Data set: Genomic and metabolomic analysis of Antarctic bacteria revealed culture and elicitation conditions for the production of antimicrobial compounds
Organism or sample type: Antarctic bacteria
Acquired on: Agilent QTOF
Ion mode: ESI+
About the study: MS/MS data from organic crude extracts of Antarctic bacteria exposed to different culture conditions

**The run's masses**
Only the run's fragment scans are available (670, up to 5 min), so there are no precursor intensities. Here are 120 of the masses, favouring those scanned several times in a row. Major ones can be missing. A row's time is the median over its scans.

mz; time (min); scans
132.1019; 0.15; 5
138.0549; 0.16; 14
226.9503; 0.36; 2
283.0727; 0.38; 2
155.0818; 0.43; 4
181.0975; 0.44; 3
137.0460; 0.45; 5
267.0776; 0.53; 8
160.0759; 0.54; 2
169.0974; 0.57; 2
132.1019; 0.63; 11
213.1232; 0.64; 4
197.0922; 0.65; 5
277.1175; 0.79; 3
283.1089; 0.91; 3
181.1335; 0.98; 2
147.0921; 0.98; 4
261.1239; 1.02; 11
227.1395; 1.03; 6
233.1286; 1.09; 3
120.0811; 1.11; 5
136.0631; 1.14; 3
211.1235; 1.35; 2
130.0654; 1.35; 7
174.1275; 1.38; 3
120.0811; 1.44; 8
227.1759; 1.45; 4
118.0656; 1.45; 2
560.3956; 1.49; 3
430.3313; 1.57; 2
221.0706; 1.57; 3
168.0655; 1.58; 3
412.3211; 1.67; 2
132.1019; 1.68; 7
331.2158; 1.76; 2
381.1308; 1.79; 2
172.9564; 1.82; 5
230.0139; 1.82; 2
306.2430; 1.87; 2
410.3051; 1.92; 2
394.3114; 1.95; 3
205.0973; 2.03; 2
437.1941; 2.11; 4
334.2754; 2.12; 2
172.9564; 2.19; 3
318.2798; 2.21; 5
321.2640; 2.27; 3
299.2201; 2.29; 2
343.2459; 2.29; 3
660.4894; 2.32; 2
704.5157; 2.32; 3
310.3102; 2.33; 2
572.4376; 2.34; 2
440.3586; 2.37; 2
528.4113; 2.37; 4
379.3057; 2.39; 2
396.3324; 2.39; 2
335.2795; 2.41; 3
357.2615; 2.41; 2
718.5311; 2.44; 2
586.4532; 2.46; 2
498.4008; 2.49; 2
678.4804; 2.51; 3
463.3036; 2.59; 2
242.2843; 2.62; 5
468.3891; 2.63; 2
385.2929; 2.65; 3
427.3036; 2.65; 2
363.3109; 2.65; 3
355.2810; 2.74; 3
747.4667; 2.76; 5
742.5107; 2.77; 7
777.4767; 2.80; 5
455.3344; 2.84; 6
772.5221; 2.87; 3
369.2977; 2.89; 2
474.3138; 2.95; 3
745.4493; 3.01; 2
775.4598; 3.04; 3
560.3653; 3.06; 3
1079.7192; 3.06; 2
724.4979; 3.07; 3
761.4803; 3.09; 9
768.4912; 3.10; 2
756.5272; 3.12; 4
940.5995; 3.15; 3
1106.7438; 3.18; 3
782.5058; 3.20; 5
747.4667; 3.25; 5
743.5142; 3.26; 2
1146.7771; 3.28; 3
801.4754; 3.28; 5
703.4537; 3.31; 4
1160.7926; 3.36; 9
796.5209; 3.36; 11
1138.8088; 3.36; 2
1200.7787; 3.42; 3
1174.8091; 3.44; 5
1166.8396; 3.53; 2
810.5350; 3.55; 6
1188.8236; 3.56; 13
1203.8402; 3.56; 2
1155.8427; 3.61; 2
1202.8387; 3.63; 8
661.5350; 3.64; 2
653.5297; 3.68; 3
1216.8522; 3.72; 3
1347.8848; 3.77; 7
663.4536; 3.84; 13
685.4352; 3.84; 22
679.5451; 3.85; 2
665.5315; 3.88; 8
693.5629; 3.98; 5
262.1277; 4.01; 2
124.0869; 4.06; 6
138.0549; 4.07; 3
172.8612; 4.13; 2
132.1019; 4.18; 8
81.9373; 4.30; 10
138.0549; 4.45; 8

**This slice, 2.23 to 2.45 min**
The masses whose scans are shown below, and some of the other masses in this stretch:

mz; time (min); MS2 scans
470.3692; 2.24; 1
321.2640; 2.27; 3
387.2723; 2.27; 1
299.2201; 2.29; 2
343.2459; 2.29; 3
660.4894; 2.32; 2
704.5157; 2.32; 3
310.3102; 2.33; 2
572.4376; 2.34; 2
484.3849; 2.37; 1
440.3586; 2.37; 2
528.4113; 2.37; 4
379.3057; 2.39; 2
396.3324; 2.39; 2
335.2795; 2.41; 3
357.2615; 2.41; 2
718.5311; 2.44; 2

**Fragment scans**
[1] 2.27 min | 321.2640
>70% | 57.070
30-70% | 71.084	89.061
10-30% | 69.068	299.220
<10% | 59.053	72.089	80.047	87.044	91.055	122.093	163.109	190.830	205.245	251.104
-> Likely formula C17H36O5 ([M+H]+, ion C17H37O5+). (p = 0.93). Likely class: Organooxygen compounds.
Ranked candidates for C17H36O5 [M+H]+: 2-[2-[2-(2-nonoxyethoxy)ethoxy]ethoxy]ethanol, CCCCCCCCCOCCOCCOCCOCCO, p=34% | 2-[2-[2-[2-(3-methyloctoxy)ethoxy]ethoxy]ethoxy]ethanol, CCCCCC(C)CCOCCOCCOCCOCCO, p=4% | 2-[2-[2-[2-(2-methyloctoxy)ethoxy]ethoxy]ethoxy]ethanol, CCCCCCC(C)COCCOCCOCCOCCO, p=3% | 2-[2-[2-[2-(7-methyloctoxy)ethoxy]ethoxy]ethoxy]ethanol, CC(C)CCCCCCOCCOCCOCCOCCO, p=3% | not listed, p=56%
Assigned peaks: 91.055 C7H7+ | 71.084 C5H11+ | 69.068 C5H9+ | 57.070 C4H9+

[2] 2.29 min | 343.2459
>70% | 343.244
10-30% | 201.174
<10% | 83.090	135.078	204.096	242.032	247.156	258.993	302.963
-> Elutes with scan 1, and the two masses fit one molecule, C17H36O5, as [M+H]+ there and [M+Na]+ here. So this ion is probably C17H36NaO5+.

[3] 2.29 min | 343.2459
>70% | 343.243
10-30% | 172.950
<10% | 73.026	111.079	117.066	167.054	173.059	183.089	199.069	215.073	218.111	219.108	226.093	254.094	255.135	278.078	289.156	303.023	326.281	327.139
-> Comes out with scan 1, and together they fit one molecule, C17H36O5, as [M+H]+ there and [M+Na]+ here. That would make the ion C17H36NaO5+.

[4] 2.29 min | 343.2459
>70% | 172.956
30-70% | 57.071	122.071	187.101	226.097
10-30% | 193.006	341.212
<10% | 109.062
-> Comes out with scan 1, and the two masses fit one molecule, C17H36O5, as [M+H]+ there and [M+Na]+ here. That would make the ion C17H36NaO5+.

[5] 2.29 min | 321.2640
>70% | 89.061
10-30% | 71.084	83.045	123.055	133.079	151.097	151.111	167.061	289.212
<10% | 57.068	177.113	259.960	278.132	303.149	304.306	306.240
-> Likely formula C17H36O5 ([M+H]+, ion C17H37O5+). A better scan would help confirm this. (p = 0.88).
Ranked candidates for C17H36O5 [M+H]+: 2-[2-[2-(2-nonoxyethoxy)ethoxy]ethoxy]ethanol, CCCCCCCCCOCCOCCOCCOCCO, p=31% | 2-[2-[2-[2-(3-methyloctoxy)ethoxy]ethoxy]ethoxy]ethanol, CCCCCC(C)CCOCCOCCOCCOCCO, p=3% | 2-[2-[2-(2-nonan-2-yloxyethoxy)ethoxy]ethoxy]ethanol, CCCCCCCC(C)OCCOCCOCCOCCO, p=3% | 2-[2-[2-[2-(6-methyloctoxy)ethoxy]ethoxy]ethoxy]ethanol, CCC(C)CCCCCOCCOCCOCCOCCO, p=3% | not listed, p=60%
Assigned peaks: 151.111 C10H15O+ | 151.097 C6H15O4+ | 71.084 C5H11+

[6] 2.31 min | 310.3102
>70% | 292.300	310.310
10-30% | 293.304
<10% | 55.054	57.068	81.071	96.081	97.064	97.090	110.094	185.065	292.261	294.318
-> The ion is C20H40NO+. (p = 1.00).
Assigned peaks: 310.310 precursor | 292.300 C20H38N+ (loss of H2O) | 57.068 C4H9+

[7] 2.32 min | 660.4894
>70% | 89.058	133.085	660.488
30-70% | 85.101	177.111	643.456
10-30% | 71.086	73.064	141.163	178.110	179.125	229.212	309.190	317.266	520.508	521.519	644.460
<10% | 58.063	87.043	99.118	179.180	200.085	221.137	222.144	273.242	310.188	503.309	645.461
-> The ion is C32H70NO12+. (p = 0.99). Likely class: Organooxygen compounds.
Assigned peaks: 660.488 precursor | 644.460 C31H66NO12+ (loss of CH4) | 643.456 C32H67O12+ (loss of NH3) | 503.309 C22H47O12+ | 317.266 C18H37O4+ | 309.190 C14H29O7+ | 273.242 C16H33O3+ | 221.137 C10H21O5+ | 179.180 C13H23+ | 177.111 C8H17O4+ | 141.163 C10H21+ | 133.085 C6H13O3+ | 89.058 C4H9O2+ | 87.043 C4H7O2+ | 85.101 C6H13+ | 73.064 C4H9O+ | 71.086 C5H11+

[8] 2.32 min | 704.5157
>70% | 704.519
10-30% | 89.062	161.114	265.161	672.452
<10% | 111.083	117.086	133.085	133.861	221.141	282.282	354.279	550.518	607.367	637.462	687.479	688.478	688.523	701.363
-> The ion is C38H75NO8P+. A better scan would help confirm this.

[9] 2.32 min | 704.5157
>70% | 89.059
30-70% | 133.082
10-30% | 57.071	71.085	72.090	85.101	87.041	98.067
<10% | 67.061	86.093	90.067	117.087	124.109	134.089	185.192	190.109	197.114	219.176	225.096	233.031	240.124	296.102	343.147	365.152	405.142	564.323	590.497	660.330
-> Best ion formula, uncertain: C34H74NO13+. (p = 0.58).
Assigned peaks: 590.497 C33H68NO7+ | 240.124 C12H18NO4+ | 225.096 C8H17O7+ | 219.176 C15H23O+ | 89.059 C4H9O2+ | 85.101 C6H13+ | 71.085 C5H11+ | 57.071 C4H9+

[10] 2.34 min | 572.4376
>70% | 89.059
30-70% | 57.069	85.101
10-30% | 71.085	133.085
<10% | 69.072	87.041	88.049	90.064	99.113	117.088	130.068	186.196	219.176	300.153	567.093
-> [M+NH4]+ of C28H58O10; a weak lead is CCCCCCCCCCOCCOCCOCCOCCOCCOCCOCCOCCOCCO or something close to it. (p = 0.51). Likely class: Organooxygen compounds.
Assigned peaks: 133.085 C6H13O3+ | 89.059 C4H9O2+ | 85.101 C6H13+ | 71.085 C5H11+ | 57.069 C4H9+

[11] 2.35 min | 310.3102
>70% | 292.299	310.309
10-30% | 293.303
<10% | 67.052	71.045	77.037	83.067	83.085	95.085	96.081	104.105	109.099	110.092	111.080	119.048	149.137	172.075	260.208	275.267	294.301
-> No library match. Formula candidates: C20H40NO+ 0.84. The first would be C20H39NO as [M+H]+. If C20H40NO+: assigned ions: 292.299 C20H38N+, 111.080 C7H11O+, 96.081 C6H10N+. Neutral losses: H2O to 292.299.

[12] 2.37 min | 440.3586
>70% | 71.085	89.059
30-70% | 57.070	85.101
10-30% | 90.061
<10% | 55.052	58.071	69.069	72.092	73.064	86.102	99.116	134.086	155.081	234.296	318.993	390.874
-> [M+NH4]+ of C22H46O7; a weak lead is CCCCCCCCCCOCCOCCOCCOCCOCCOCCO or something close to it. (p = 0.52). Likely class: Organooxygen compounds.
Assigned peaks: 89.059 C4H9O2+ | 85.101 C6H13+ | 73.064 C4H9O+ | 71.085 C5H11+ | 69.069 C5H9+ | 57.070 C4H9+

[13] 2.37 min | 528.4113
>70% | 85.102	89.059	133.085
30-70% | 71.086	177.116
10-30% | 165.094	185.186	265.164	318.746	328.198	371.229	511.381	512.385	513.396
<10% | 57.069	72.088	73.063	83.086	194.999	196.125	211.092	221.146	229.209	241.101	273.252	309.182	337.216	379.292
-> The ion is C26H58NO9+. (p = 1.00). Likely class: Organooxygen compounds.
Assigned peaks: 511.381 C26H55O9+ (loss of NH3) | 371.229 C16H35O9+ | 328.198 C13H30NO8+ | 265.164 C12H25O6+ | 133.085 C6H13O3+ | 89.059 C4H9O2+ | 85.102 C6H13+ | 83.086 C6H11+ | 73.063 C4H9O+ | 71.086 C5H11+ | 57.069 C4H9+

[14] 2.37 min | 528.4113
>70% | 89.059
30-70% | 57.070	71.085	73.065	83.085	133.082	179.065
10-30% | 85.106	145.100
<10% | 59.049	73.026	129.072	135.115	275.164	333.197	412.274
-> [M+NH4]+ of C26H54O9; a weak lead is CCCCCCCCCCOCCOCCOCCOCCOCCOCCOCCOCCO or something close to it. (p = 0.66).
Assigned peaks: 145.100 C11H13+ | 135.115 C10H15+ | 89.059 C4H9O2+ | 83.085 C6H11+ | 73.065 C4H9O+ | 71.085 C5H11+ | 59.049 C3H7O+ | 57.070 C4H9+

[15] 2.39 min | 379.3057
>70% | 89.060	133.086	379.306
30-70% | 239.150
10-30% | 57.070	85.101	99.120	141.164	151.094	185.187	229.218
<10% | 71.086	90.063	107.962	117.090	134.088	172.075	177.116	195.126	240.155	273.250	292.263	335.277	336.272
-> The ion is C20H43O6+. (p = 1.00). Likely class: Organooxygen compounds.
Assigned peaks: 379.306 precursor | 239.150 C10H23O6+ | 229.218 C14H29O2+ | 185.187 C12H25O+ | 141.164 C10H21+ | 133.086 C6H13O3+ | 117.090 C6H13O2+ | 89.060 C4H9O2+ | 85.101 C6H13+ | 71.086 C5H11+ | 57.070 C4H9+

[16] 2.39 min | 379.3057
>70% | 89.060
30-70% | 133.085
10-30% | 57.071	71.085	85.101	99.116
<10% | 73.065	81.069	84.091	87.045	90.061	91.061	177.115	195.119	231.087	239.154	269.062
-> [M+H]+ of C20H42O6; a weak lead is 2-[2-[2-[2-(2-decoxyethoxy)ethoxy]ethoxy]ethoxy]ethanol, CCCCCCCCCCOCCOCCOCCOCCOCCO or something close to it. (p = 0.62). Likely class: Organooxygen compounds.
Assigned peaks: 133.085 C6H13O3+ | 99.116 C7H15+ | 89.060 C4H9O2+ | 85.101 C6H13+ | 73.065 C4H9O+ | 71.085 C5H11+ | 57.071 C4H9+

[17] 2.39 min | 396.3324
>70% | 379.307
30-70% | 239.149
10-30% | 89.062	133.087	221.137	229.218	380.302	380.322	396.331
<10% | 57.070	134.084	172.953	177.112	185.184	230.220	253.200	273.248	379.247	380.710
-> Appears at about the same time as scan 16, and together they fit one molecule, C20H42O6, as [M+H]+ there and [M+NH4]+ here. The ion is then C20H46NO6+.
Assigned peaks: 396.331 precursor | 380.302 C19H42NO6+ (loss of CH4) | 379.307 C20H43O6+ (loss of NH3) | 239.149 C10H23O6+ | 177.112 C8H17O4+ | 57.070 C4H9+

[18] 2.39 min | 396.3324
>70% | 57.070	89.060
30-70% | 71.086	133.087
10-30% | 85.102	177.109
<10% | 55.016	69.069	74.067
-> Appears at about the same time as scan 16, and the two masses fit one molecule, C20H42O6, as [M+H]+ there and [M+NH4]+ here. That would make the ion C20H46NO6+.
Ranked candidates for C20H42O6 [M+NH4]+: 2-[2-[2-[2-(2-decoxyethoxy)ethoxy]ethoxy]ethoxy]ethanol, CCCCCCCCCCOCCOCCOCCOCCOCCO, p=52% | CCCCC(C)CCCCOCCOCCOCCOCCOCCO, p=6% | CCCCCCC(C)CCOCCOCCOCCOCCOCCO, p=5% | CC(C)CCCCCCCOCCOCCOCCOCCOCCO, p=4% | CCCCCC(C)CCCOCCOCCOCCOCCOCCO, p=4% | not listed, p=29%
Assigned peaks: 133.087 C6H13O3+ | 89.060 C4H9O2+ | 85.102 C6H13+ | 71.086 C5H11+ | 69.069 C5H9+ | 57.070 C4H9+ | 55.016 C3H3O+

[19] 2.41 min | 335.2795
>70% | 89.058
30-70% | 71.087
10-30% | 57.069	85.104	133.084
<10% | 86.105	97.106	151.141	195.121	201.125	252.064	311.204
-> Likely formula C18H38O5 ([M+H]+, ion C18H39O5+). (p = 0.91). Likely class: Organooxygen compounds. A better scan would help confirm this.
Ranked candidates for C18H38O5 [M+H]+: 2-[2-[2-(2-decan-2-yloxyethoxy)ethoxy]ethoxy]ethanol, CCCCCCCCC(C)OCCOCCOCCOCCO, p=17% | 2-[2-[2-(2-decoxyethoxy)ethoxy]ethoxy]ethanol, CCCCCCCCCCOCCOCCOCCOCCO, p=14% | not listed, p=69%
Assigned peaks: 195.121 C8H19O5+ | 57.069 C4H9+

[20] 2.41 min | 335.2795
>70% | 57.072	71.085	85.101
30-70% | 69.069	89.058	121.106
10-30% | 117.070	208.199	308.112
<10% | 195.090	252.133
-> Likely formula C18H38O5 ([M+H]+, ion C18H39O5+). (p = 0.91). Likely class: Organooxygen compounds.
Ranked candidates for C18H38O5 [M+H]+: 2-[2-[2-(2-decoxyethoxy)ethoxy]ethoxy]ethanol, CCCCCCCCCCOCCOCCOCCOCCO, p=46% | 2-[2-[2-[2-(3-methylnonoxy)ethoxy]ethoxy]ethoxy]ethanol, CCCCCCC(C)CCOCCOCCOCCOCCO, p=6% | not listed, p=48%
Assigned peaks: 117.070 C9H9+ | 85.101 C6H13+ | 71.085 C5H11+ | 69.069 C5H9+

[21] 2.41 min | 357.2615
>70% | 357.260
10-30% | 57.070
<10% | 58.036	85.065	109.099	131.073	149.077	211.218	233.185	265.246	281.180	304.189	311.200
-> Appears at about the same time as scan 19, and the two masses fit one molecule, C18H38O5, as [M+H]+ there and [M+Na]+ here. Without that clue: Best ion formula, uncertain: C20H37O5+. A better scan would help confirm this.

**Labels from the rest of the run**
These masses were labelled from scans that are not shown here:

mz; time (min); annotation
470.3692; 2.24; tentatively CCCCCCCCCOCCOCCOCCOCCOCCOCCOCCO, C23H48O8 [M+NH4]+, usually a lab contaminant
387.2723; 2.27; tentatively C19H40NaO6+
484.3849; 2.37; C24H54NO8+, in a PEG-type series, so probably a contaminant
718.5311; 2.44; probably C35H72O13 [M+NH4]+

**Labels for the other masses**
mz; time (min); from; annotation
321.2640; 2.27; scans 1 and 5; probably C17H36O5 [M+H]+
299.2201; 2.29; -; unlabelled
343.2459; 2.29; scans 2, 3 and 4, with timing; probably [M+Na]+ of the molecule that gives 321.2640 (C17H36O5)
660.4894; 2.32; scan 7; C32H70NO12+
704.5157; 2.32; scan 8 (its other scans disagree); probably C38H75NO8P+
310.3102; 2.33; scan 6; C20H40NO+
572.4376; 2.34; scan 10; tentatively CCCCCCCCCCOCCOCCOCCOCCOCCOCCOCCOCCOCCO or an isomer, C28H58O10 [M+NH4]+, usually a lab contaminant
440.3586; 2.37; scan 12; tentatively CCCCCCCCCCOCCOCCOCCOCCOCCOCCO or an isomer, C22H46O7 [M+NH4]+, usually a lab contaminant
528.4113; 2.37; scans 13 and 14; tentatively CCCCCCCCCCOCCOCCOCCOCCOCCOCCOCCOCCO or an isomer, C26H54O9 [M+NH4]+, usually a lab contaminant
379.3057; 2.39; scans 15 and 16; tentatively 2-[2-[2-[2-(2-decoxyethoxy)ethoxy]ethoxy]ethoxy]ethanol or an isomer, C20H42O6 [M+H]+, usually a lab contaminant
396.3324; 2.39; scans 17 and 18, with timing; probably [M+NH4]+ of the molecule that gives 379.3057 (C20H42O6), usually a lab contaminant
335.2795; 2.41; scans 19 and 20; probably C18H38O5 [M+H]+
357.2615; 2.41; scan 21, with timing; tentatively C20H37O5+, though it may just be [M+Na]+ of the molecule that gives 335.2795 (C18H38O5)

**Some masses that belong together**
- At 2.27 min, 2 masses probably come from one molecule, C17H36O5: 321.2640 [M+H]+ and 343.2459 [M+Na]+.
- At 2.39 min, 2 masses probably come from one molecule, tentatively 2-[2-[2-[2-(2-decoxyethoxy)ethoxy]ethoxy]ethoxy]ethanol or an isomer (C20H42O6), usually a lab contaminant: 379.3057 [M+H]+ and 396.3324 [M+NH4]+.